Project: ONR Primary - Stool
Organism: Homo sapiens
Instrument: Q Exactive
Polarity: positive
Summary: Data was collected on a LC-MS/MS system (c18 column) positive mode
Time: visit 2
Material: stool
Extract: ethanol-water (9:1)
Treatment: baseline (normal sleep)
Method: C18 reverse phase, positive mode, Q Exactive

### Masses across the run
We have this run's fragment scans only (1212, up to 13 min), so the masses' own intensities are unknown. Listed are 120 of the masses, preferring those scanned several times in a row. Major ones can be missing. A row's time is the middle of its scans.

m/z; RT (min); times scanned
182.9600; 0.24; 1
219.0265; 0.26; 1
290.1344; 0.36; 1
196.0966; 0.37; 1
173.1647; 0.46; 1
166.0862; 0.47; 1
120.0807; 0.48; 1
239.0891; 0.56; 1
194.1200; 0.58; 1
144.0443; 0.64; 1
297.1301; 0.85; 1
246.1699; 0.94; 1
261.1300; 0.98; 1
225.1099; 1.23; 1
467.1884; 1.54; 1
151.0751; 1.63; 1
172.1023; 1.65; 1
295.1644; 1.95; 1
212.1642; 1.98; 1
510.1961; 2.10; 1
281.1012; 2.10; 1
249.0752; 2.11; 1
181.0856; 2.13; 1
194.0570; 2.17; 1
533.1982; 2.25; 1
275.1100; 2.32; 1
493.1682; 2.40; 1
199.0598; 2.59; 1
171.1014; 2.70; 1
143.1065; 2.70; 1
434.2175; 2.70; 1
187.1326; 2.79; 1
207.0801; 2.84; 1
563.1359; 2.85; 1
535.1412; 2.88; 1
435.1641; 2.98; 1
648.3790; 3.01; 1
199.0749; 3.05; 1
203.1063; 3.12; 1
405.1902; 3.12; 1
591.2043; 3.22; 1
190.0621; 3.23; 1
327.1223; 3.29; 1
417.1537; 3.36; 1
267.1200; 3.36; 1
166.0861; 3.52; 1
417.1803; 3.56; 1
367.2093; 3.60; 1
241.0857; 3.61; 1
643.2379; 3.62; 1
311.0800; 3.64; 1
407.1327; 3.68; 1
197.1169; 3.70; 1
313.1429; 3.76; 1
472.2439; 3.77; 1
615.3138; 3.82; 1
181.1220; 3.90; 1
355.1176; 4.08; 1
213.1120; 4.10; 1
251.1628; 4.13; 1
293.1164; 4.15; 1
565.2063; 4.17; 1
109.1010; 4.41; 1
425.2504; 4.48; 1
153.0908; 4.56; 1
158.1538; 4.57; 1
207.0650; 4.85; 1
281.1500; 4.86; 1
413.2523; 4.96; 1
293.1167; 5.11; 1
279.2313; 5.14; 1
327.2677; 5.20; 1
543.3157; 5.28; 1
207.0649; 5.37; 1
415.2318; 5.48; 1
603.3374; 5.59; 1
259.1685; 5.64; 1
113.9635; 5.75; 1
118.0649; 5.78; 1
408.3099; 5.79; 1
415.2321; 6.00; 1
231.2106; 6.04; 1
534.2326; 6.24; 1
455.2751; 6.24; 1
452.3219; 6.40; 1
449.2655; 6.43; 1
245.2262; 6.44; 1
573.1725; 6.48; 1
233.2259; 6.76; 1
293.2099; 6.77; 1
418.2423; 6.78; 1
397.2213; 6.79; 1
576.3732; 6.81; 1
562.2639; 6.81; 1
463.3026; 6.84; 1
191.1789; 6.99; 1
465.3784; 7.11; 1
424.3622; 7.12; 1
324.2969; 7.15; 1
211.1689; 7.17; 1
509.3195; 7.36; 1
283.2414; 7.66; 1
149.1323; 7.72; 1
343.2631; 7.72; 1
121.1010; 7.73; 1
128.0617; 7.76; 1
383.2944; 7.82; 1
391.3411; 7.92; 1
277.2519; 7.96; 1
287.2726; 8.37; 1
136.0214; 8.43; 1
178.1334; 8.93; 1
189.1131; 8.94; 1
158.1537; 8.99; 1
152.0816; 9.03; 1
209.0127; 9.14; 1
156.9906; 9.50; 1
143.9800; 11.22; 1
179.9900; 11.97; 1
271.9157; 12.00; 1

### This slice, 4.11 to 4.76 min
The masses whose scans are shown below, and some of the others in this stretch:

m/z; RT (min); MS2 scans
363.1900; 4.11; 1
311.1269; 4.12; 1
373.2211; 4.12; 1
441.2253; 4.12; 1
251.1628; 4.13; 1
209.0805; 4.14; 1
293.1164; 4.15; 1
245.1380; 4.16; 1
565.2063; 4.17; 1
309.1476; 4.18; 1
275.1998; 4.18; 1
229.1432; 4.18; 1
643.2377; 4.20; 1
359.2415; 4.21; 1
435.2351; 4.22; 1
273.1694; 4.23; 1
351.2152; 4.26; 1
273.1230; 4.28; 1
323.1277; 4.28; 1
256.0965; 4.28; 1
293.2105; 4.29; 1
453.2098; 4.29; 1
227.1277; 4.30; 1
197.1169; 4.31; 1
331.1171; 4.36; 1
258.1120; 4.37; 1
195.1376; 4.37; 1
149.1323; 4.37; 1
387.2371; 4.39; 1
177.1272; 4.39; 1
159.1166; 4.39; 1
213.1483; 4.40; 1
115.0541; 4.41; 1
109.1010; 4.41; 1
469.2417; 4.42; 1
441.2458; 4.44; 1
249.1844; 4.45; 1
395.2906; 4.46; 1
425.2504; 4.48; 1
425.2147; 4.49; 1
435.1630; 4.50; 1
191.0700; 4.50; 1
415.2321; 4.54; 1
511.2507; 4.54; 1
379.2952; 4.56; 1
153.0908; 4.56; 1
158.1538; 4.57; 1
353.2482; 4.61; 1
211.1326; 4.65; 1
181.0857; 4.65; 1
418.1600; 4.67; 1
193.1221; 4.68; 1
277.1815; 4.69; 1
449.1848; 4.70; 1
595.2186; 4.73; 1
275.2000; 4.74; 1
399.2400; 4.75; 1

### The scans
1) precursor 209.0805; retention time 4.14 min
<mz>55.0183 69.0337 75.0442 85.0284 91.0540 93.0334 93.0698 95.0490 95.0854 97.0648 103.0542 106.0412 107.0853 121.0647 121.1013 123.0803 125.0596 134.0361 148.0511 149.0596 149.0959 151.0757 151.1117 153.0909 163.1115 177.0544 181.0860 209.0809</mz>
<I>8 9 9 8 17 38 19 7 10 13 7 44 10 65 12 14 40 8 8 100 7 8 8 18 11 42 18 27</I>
Ion formula C11H13O4+; adduct and structure open.
Peak assignments: m/z 209.0809 C11H13O4+ precursor; m/z 181.0860 C10H13O3+; m/z 177.0544 C10H9O3+; m/z 153.0909 C9H13O2+; m/z 151.0757 C9H11O2+; m/z 149.0596 C9H9O2+; m/z 125.0596 C7H9O2+; m/z 123.0803 C8H11O+; m/z 121.1013 C9H13+; m/z 121.0647 C8H9O+; m/z 107.0853 C8H11+; m/z 106.0412 C7H6O+•; m/z 103.0542 C8H7+; m/z 97.0648 C6H9O+; m/z 95.0854 C7H11+; m/z 95.0490 C6H7O+; m/z 93.0698 C7H9+; m/z 93.0334 C6H5O+; m/z 91.0540 C7H7+; m/z 85.0284 C4H5O2+; m/z 75.0442 C3H7O2+; m/z 69.0337 C4H5O+; m/z 55.0183 C3H3O+

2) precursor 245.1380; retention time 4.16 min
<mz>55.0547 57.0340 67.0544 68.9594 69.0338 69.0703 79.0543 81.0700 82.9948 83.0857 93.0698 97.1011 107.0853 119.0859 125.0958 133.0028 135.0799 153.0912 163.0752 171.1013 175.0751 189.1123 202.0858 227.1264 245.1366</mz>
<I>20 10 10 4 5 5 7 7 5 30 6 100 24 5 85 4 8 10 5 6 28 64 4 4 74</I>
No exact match. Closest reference: Diethyl 2-methyl-3-oxosuccinate, CCOC(=O)C(=O)C(C)C(=O)OCC ([M+H]+ 203.0914), shifted by +42.0470 (+C3H6). 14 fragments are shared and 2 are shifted. So [M+H]+ of C12H20O5. Treat the relationship as a lead only.
Peak assignments: m/z 245.1366 C12H21O5+ precursor; m/z 189.1123 C9H17O4+; m/z 171.1013 C9H15O3+; m/z 153.0912 C9H13O2+; m/z 135.0799 C9H11O+; m/z 125.0958 C8H13O+; m/z 107.0853 C8H11+; m/z 97.1011 C7H13+; m/z 93.0698 C7H9+; m/z 83.0857 C6H11+; m/z 81.0700 C6H9+; m/z 79.0543 C6H7+; m/z 69.0703 C5H9+; m/z 69.0338 C4H5O+; m/z 67.0544 C5H7+; m/z 57.0340 C3H5O+; m/z 55.0547 C4H7+

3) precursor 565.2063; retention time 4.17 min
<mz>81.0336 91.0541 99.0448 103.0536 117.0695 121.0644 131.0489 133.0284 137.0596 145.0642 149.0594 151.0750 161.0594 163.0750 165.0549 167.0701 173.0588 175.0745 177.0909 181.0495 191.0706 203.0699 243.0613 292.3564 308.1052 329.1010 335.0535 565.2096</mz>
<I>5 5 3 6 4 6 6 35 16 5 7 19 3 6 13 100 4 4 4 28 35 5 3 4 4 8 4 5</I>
Ion formula C31H33O10+; adduct and structure open.
Peak assignments: m/z 565.2096 C31H33O10+ precursor; m/z 329.1010 C18H17O6+; m/z 203.0699 C12H11O3+; m/z 191.0706 C11H11O3+; m/z 181.0495 C9H9O4+; m/z 175.0745 C11H11O2+; m/z 173.0588 C11H9O2+; m/z 167.0701 C9H11O3+; m/z 165.0549 C9H9O3+; m/z 163.0750 C10H11O2+; m/z 151.0750 C9H11O2+; m/z 149.0594 C9H9O2+; m/z 145.0642 C10H9O+; m/z 137.0596 C8H9O2+; m/z 133.0284 C8H5O2+; m/z 131.0489 C9H7O+; m/z 121.0644 C8H9O+; m/z 117.0695 C9H9+; m/z 103.0536 C8H7+; m/z 91.0541 C7H7+; m/z 81.0336 C5H5O+

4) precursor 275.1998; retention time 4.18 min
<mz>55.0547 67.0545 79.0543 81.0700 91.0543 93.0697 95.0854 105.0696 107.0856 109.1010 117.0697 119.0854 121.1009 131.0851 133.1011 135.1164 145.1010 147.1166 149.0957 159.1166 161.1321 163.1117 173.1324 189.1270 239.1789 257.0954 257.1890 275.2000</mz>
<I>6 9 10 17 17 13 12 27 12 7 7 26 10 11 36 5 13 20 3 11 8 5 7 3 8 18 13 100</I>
Ion formula C18H27O2+; adduct and structure open. Likely class: Fatty Acyls.
Peak assignments: m/z 275.2000 C18H27O2+ precursor; m/z 257.1890 C18H25O+; m/z 239.1789 C18H23+; m/z 189.1270 C13H17O+; m/z 173.1324 C13H17+; m/z 163.1117 C11H15O+; m/z 161.1321 C12H17+; m/z 159.1166 C12H15+; m/z 149.0957 C10H13O+; m/z 147.1166 C11H15+; m/z 145.1010 C11H13+; m/z 135.1164 C10H15+; m/z 133.1011 C10H13+; m/z 131.0851 C10H11+; m/z 121.1009 C9H13+; m/z 119.0854 C9H11+; m/z 117.0697 C9H9+; m/z 109.1010 C8H13+; m/z 107.0856 C8H11+; m/z 105.0696 C8H9+; m/z 95.0854 C7H11+; m/z 93.0697 C7H9+; m/z 91.0543 C7H7+; m/z 81.0700 C6H9+; m/z 79.0543 C6H7+; m/z 67.0545 C5H7+; m/z 55.0547 C4H7+

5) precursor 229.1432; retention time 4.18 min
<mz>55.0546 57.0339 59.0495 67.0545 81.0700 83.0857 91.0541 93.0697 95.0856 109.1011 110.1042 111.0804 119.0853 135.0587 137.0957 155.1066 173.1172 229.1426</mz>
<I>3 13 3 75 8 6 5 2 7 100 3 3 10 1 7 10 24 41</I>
Ion C12H21O4+, likely [M+H]+ of C12H20O4; structure open.
Peak assignments: m/z 229.1426 C12H21O4+ precursor; m/z 173.1172 C9H17O3+; m/z 155.1066 C9H15O2+; m/z 137.0957 C9H13O+; m/z 119.0853 C9H11+; m/z 109.1011 C8H13+; m/z 95.0856 C7H11+; m/z 91.0541 C7H7+; m/z 83.0857 C6H11+; m/z 81.0700 C6H9+; m/z 67.0545 C5H7+; m/z 57.0339 C3H5O+

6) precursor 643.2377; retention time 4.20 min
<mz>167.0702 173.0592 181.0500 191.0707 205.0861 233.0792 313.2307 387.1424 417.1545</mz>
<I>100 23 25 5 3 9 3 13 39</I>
Ion C33H39O13+, likely [M+H]+ of C33H38O13; structure open. Likely class: Furanoid lignans.
Peak assignments: m/z 417.1545 C22H25O8+; m/z 387.1424 C21H23O7+; m/z 191.0707 C11H11O3+; m/z 181.0500 C9H9O4+; m/z 173.0592 C11H9O2+; m/z 167.0702 C9H11O3+

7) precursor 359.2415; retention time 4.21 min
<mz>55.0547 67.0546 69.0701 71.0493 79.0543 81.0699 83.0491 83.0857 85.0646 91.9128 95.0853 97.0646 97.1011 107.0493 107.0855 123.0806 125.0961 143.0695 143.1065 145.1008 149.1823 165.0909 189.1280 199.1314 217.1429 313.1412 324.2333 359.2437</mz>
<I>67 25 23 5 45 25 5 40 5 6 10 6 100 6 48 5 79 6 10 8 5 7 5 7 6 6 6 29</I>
Formula C19H34O6 ([M+H]+), rings plus double bonds: 3. No structure assigned.
Peak assignments: m/z 359.2437 C19H35O6+ precursor; m/z 217.1429 C11H21O4+; m/z 189.1280 C13H17O+; m/z 165.0909 C10H13O2+; m/z 145.1008 C11H13+; m/z 143.1065 C8H15O2+; m/z 143.0695 C7H11O3+; m/z 125.0961 C8H13O+; m/z 123.0806 C8H11O+; m/z 107.0855 C8H11+; m/z 107.0493 C7H7O+; m/z 97.1011 C7H13+; m/z 97.0646 C6H9O+; m/z 95.0853 C7H11+; m/z 85.0646 C5H9O+; m/z 83.0857 C6H11+; m/z 83.0491 C5H7O+; m/z 81.0699 C6H9+; m/z 79.0543 C6H7+; m/z 71.0493 C4H7O+; m/z 69.0701 C5H9+; m/z 67.0546 C5H7+; m/z 55.0547 C4H7+

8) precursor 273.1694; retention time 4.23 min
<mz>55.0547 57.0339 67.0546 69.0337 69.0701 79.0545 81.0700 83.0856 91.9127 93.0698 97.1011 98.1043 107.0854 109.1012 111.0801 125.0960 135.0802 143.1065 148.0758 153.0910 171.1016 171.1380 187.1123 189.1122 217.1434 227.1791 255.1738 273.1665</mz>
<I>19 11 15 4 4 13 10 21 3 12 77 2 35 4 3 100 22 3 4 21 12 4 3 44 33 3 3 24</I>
Ion C14H25O5+, likely [M+H]+ of C14H24O5; structure open.
Peak assignments: m/z 273.1665 C14H25O5+ precursor; m/z 217.1434 C11H21O4+; m/z 189.1122 C9H17O4+; m/z 171.1380 C10H19O2+; m/z 171.1016 C9H15O3+; m/z 153.0910 C9H13O2+; m/z 135.0802 C9H11O+; m/z 125.0960 C8H13O+; m/z 109.1012 C8H13+; m/z 107.0854 C8H11+; m/z 97.1011 C7H13+; m/z 93.0698 C7H9+; m/z 83.0856 C6H11+; m/z 81.0700 C6H9+; m/z 79.0545 C6H7+; m/z 67.0546 C5H7+; m/z 57.0339 C3H5O+; m/z 55.0547 C4H7+

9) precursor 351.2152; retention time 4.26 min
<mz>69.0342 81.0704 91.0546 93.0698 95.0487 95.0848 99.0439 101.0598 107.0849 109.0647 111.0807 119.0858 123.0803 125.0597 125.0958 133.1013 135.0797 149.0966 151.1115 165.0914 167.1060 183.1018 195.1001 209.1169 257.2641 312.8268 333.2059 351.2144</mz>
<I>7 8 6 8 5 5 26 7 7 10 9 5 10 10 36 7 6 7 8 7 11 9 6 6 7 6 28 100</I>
Tentative composition C20H31O5+.
Peak assignments: m/z 351.2144 C20H31O5+ precursor; m/z 333.2059 C20H29O4+; m/z 209.1169 C12H17O3+; m/z 183.1018 C10H15O3+; m/z 167.1060 C10H15O2+; m/z 165.0914 C10H13O2+; m/z 151.1115 C10H15O+; m/z 149.0966 C10H13O+; m/z 135.0797 C9H11O+; m/z 133.1013 C10H13+; m/z 125.0958 C8H13O+; m/z 125.0597 C7H9O2+; m/z 123.0803 C8H11O+; m/z 119.0858 C9H11+; m/z 111.0807 C7H11O+; m/z 109.0647 C7H9O+; m/z 107.0849 C8H11+; m/z 101.0598 C5H9O2+; m/z 99.0439 C5H7O2+; m/z 95.0848 C7H11+; m/z 95.0487 C6H7O+; m/z 93.0698 C7H9+; m/z 91.0546 C7H7+; m/z 81.0704 C6H9+; m/z 69.0342 C4H5O+

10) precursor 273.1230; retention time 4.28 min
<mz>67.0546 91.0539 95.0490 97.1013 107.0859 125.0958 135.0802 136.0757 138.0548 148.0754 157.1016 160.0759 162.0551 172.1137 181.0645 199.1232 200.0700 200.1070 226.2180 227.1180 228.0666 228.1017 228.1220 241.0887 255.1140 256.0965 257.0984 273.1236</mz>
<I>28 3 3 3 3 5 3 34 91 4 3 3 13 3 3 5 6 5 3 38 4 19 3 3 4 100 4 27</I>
Ion C15H17N2O3+, likely [M+H]+ of C15H16N2O3; structure open.
Peak assignments: m/z 273.1236 C15H17N2O3+ precursor; m/z 256.0965 C15H14NO3+; m/z 228.1017 C14H14NO2+; m/z 227.1180 C14H15N2O+; m/z 200.1070 C13H14NO+; m/z 200.0700 C12H10NO2+; m/z 199.1232 C13H15N2+; m/z 162.0551 C9H8NO2+; m/z 138.0548 C7H8NO2+; m/z 136.0757 C8H10NO+; m/z 125.0958 C8H13O+; m/z 67.0546 C5H7+

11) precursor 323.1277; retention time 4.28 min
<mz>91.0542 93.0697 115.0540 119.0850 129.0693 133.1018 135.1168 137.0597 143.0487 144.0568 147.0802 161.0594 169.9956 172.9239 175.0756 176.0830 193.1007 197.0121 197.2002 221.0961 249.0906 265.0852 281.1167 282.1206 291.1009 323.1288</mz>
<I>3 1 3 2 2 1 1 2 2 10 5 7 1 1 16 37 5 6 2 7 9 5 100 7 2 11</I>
Ion formula C20H19O4+; adduct and structure open.
Possible structures for C20H20O5 [M+H-H2O]+ (probability): COc1cc2cc(c1OC)Oc1ccc(cc1)CCC(=O)OCC=C2 (in silico) 5%; COc1cc2cc(c1O)Oc1ccc(cc1)CCC(O)=CC(=O)CC2 4%; COc1c(O)cc2cc1Oc1ccc(cc1)CCC(=O)CC(O)C=C2 (in silico) 3%; something else 88%
Peak assignments: m/z 323.1288 C20H19O4+ precursor; m/z 281.1167 C18H17O3+; m/z 265.0852 C17H13O3+; m/z 249.0906 C17H13O2+; m/z 221.0961 C16H13O+; m/z 193.1007 C15H13+; m/z 176.0830 C11H12O2+•; m/z 175.0756 C11H11O2+; m/z 161.0594 C10H9O2+; m/z 147.0802 C10H11O+; m/z 144.0568 C10H8O+•

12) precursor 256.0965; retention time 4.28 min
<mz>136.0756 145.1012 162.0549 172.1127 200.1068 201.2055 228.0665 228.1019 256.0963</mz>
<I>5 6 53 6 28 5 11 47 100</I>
Elutes with scan 10, and together they fit one molecule, C15H16N2O3, as [M+H]+ there and [M+H-NH3]+ here. That would make the ion C15H14NO3+.
Peak assignments: m/z 256.0963 C15H14NO3+ precursor; m/z 228.1019 C14H14NO2+; m/z 200.1068 C13H14NO+; m/z 172.1127 C12H14N+; m/z 162.0549 C9H8NO2+; m/z 136.0756 C8H10NO+

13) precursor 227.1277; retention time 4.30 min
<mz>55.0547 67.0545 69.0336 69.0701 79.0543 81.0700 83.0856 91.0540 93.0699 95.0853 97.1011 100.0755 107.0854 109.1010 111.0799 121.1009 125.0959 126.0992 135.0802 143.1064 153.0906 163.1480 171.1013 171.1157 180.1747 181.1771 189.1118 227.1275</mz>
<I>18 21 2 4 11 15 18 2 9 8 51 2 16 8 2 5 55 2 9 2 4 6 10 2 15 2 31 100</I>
Ion formula C12H19O4+; adduct and structure open.
Peak assignments: m/z 227.1275 C12H19O4+ precursor; m/z 189.1118 C9H17O4+; m/z 171.1013 C9H15O3+; m/z 153.0906 C9H13O2+; m/z 135.0802 C9H11O+; m/z 125.0959 C8H13O+; m/z 121.1009 C9H13+; m/z 109.1010 C8H13+; m/z 107.0854 C8H11+; m/z 97.1011 C7H13+; m/z 95.0853 C7H11+; m/z 93.0699 C7H9+; m/z 83.0856 C6H11+; m/z 81.0700 C6H9+; m/z 79.0543 C6H7+; m/z 69.0701 C5H9+; m/z 67.0545 C5H7+; m/z 55.0547 C4H7+

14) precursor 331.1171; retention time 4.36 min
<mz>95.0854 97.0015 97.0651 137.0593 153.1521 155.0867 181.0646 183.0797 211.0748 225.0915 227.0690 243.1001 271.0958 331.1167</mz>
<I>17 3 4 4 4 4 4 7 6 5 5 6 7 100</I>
Tentative composition C18H19O6+.
Possible structures for C18H18O6 [M+H]+ (probability): Simplicildone A, COCc1c(O)cc(C)c2c1Oc1c(C)cc(O)c(C)c1OC2=O 16%; CC(=O)OCC1CC(=O)c2c(c(O)c3cc(C)cc(O)c3c2O)C1 9%; COC12OC13C=CC(C)(C)OC3(OC(C)=O)c1ccccc1C2=O 7%; something else 68%
Peak assignments: m/z 331.1167 C18H19O6+ precursor; m/z 271.0958 C16H15O4+; m/z 225.0915 C15H13O2+; m/z 211.0748 C14H11O2+; m/z 183.0797 C13H11O+; m/z 181.0646 C13H9O+; m/z 137.0593 C8H9O2+; m/z 97.0651 C6H9O+; m/z 95.0854 C7H11+

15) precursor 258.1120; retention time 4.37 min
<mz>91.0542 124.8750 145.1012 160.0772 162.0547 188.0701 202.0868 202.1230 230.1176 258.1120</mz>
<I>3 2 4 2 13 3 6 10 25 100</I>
Ion formula C15H16NO3+; adduct and structure open.
Peak assignments: m/z 258.1120 C15H16NO3+ precursor; m/z 230.1176 C14H16NO2+; m/z 202.1230 C13H16NO+; m/z 202.0868 C12H12NO2+; m/z 188.0701 C11H10NO2+; m/z 162.0547 C9H8NO2+; m/z 145.1012 C11H13+; m/z 91.0542 C7H7+

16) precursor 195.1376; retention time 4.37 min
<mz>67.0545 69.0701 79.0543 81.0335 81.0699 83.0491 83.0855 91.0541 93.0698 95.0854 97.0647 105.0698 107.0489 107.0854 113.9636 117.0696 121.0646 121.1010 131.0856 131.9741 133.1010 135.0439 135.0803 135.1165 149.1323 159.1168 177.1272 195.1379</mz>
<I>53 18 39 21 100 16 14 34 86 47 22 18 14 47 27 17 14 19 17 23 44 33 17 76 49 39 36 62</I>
Ion formula C12H19O2+; adduct and structure open.
Peak assignments: m/z 195.1379 C12H19O2+ precursor; m/z 177.1272 C12H17O+; m/z 159.1168 C12H15+; m/z 149.1323 C11H17+; m/z 135.1165 C10H15+; m/z 135.0803 C9H11O+; m/z 133.1010 C10H13+; m/z 131.0856 C10H11+; m/z 121.1010 C9H13+; m/z 121.0646 C8H9O+; m/z 117.0696 C9H9+; m/z 107.0854 C8H11+; m/z 107.0489 C7H7O+; m/z 105.0698 C8H9+; m/z 97.0647 C6H9O+; m/z 95.0854 C7H11+; m/z 93.0698 C7H9+; m/z 91.0541 C7H7+; m/z 83.0855 C6H11+; m/z 83.0491 C5H7O+; m/z 81.0699 C6H9+; m/z 81.0335 C5H5O+; m/z 79.0543 C6H7+; m/z 69.0701 C5H9+; m/z 67.0545 C5H7+

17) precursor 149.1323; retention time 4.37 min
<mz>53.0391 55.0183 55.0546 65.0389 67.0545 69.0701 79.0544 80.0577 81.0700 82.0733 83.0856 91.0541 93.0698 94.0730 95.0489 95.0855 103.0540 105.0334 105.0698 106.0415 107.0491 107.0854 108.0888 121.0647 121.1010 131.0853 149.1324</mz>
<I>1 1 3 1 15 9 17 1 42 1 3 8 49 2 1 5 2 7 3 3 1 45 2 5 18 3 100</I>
Ion formula C11H17+; adduct and structure open.
Peak assignments: m/z 149.1324 C11H17+ precursor; m/z 121.1010 C9H13+; m/z 107.0854 C8H11+; m/z 105.0698 C8H9+; m/z 95.0855 C7H11+; m/z 93.0698 C7H9+; m/z 91.0541 C7H7+; m/z 83.0856 C6H11+; m/z 81.0700 C6H9+; m/z 79.0544 C6H7+; m/z 69.0701 C5H9+; m/z 67.0545 C5H7+; m/z 55.0546 C4H7+

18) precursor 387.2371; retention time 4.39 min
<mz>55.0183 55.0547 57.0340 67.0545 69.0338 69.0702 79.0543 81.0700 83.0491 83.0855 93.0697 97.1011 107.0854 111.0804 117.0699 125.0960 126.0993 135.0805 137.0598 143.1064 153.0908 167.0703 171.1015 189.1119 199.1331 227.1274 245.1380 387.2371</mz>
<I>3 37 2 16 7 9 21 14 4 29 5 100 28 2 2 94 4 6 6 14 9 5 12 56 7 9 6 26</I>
Ion formula C20H35O7+; adduct and structure open.
Peak assignments: m/z 387.2371 C20H35O7+ precursor; m/z 245.1380 C12H21O5+; m/z 227.1274 C12H19O4+; m/z 199.1331 C11H19O3+; m/z 189.1119 C9H17O4+; m/z 171.1015 C9H15O3+; m/z 167.0703 C9H11O3+; m/z 153.0908 C9H13O2+; m/z 143.1064 C8H15O2+; m/z 137.0598 C8H9O2+; m/z 135.0805 C9H11O+; m/z 125.0960 C8H13O+; m/z 107.0854 C8H11+; m/z 97.1011 C7H13+; m/z 93.0697 C7H9+; m/z 83.0855 C6H11+; m/z 81.0700 C6H9+; m/z 79.0543 C6H7+; m/z 69.0702 C5H9+; m/z 69.0338 C4H5O+; m/z 67.0545 C5H7+; m/z 55.0547 C4H7+

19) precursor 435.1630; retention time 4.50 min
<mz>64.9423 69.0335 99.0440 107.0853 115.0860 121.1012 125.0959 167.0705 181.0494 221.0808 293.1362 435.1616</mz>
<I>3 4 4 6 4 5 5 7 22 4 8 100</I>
Candidate ion formulas, none certain: C21H24N4NaO5+, score 0.11. Low-mass fragments fit 167.0705 C9H11O3+, 125.0959 C8H13O+, 121.1012 C9H13+, 115.0860 C5H11N2O+, 107.0853 C8H11+, 99.0440 C5H7O2+, 69.0335 C4H5O+.

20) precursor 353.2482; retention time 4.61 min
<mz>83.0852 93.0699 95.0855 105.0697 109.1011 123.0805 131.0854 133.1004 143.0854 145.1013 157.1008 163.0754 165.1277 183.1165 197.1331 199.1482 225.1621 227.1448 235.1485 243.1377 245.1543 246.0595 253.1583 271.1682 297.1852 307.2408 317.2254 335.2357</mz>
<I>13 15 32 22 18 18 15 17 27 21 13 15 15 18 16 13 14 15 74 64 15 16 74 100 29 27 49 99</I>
Mass differences fit C4H8 to 297.1852. Low-mass fragments fit 165.1277 C11H17O+, 157.1008 C12H13+, 145.1013 C11H13+, 143.0854 C11H11+, 131.0854 C10H11+, 123.0805 C8H11O+, 109.1011 C8H13+, 105.0697 C8H9+, 95.0855 C7H11+, 93.0699 C7H9+, 83.0852 C6H11+.

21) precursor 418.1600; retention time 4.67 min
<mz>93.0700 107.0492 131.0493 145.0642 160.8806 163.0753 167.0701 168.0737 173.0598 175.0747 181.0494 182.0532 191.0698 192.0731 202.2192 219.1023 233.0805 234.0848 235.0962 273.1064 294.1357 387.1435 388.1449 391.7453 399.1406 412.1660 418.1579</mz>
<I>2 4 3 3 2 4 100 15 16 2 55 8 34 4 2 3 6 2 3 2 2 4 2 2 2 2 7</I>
Candidate ion formulas, none certain: C20H24N3O7+, score 0.76. Top candidate: [M+H]+ of C20H23N3O7. If C20H24N3O7+: fragment formulas: 233.0805 C13H13O4+, 191.0698 C11H11O3+, 181.0494 C9H9O4+, 173.0598 C11H9O2+, 167.0701 C9H11O3+, 163.0753 C10H11O2+.

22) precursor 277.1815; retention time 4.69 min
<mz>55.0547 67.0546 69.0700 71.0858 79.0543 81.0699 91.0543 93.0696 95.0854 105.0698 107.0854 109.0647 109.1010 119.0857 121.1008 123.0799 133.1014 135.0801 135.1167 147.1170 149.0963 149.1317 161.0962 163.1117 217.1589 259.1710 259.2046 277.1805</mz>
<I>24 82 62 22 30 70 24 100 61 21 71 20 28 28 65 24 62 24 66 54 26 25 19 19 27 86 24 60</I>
Mass differences fit H2O to 259.1710. Low-mass fragments fit 163.1117 C11H15O+, 149.0963 C10H13O+, 147.1170 C11H15+, 135.1167 C10H15+, 135.0801 C9H11O+, 133.1014 C10H13+, 119.0857 C9H11+, 109.1010 C8H13+, 109.0647 C7H9O+, 107.0854 C8H11+, 105.0698 C8H9+, 95.0854 C7H11+, 93.0696 C7H9+, 91.0543 C7H7+, 81.0699 C6H9+, 79.0543 C6H7+, 71.0858 C5H11+, 69.0700 C5H9+, 67.0546 C5H7+, 55.0547 C4H7+.

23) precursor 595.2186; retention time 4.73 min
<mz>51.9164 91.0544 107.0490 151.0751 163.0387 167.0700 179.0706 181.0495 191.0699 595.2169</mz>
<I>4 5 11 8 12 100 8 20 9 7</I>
Ion formula C32H35O11+; adduct and structure open.
Peak assignments: m/z 595.2169 C32H35O11+ precursor; m/z 191.0699 C11H11O3+; m/z 181.0495 C9H9O4+; m/z 179.0706 C10H11O3+; m/z 167.0700 C9H11O3+; m/z 163.0387 C9H7O3+; m/z 151.0751 C9H11O2+; m/z 107.0490 C7H7O+; m/z 91.0544 C7H7+

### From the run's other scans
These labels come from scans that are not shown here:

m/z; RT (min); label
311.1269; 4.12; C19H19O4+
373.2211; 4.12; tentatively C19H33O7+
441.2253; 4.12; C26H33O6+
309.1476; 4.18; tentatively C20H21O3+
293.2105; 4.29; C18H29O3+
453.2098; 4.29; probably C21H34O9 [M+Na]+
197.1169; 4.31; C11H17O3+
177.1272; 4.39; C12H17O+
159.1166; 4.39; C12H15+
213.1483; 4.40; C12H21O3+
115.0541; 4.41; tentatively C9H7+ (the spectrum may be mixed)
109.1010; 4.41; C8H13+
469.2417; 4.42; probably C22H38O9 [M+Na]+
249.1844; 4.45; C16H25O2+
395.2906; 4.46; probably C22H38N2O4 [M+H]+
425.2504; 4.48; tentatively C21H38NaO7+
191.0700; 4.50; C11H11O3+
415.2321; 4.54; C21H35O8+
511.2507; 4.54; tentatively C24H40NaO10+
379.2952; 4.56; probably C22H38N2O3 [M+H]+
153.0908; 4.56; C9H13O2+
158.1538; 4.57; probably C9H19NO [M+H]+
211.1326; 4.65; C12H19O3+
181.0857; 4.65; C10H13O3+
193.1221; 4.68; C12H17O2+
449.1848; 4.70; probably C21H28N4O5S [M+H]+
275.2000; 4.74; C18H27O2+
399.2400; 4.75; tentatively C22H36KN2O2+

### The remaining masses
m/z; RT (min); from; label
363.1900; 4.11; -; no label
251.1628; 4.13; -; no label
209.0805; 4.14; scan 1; C11H13O4+
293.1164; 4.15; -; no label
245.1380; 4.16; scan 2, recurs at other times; probably C12H20O5 [M+H]+ (perhaps background, or a peak's tail)
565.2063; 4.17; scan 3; C31H33O10+
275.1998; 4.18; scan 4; C18H27O2+
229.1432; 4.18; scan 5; probably C12H20O4 [M+H]+
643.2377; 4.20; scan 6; probably C33H38O13 [M+H]+
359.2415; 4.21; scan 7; probably C19H34O6 [M+H]+
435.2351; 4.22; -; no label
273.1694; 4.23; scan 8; probably C14H24O5 [M+H]+
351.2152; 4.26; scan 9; tentatively C20H31O5+
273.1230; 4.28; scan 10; probably C15H16N2O3 [M+H]+
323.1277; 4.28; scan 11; C20H19O4+
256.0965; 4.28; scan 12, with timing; probably [M+H-NH3]+ of the molecule that gives 273.1230 (C15H16N2O3)
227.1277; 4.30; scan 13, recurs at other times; C12H19O4+ (perhaps background, or a peak's tail)
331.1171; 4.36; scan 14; tentatively C18H19O6+
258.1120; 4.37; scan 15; C15H16NO3+
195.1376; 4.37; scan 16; C12H19O2+
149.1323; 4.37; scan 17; C11H17+
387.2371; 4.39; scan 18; C20H35O7+
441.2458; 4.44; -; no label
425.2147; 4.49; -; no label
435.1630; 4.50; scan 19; no label
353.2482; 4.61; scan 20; no label
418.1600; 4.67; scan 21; no label
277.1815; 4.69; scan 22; no label
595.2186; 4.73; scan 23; C32H35O11+

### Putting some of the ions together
- At 4.28 min, 2 masses probably come from one molecule, C15H16N2O3: 273.1230 [M+H]+ and 256.0965 [M+H-NH3]+.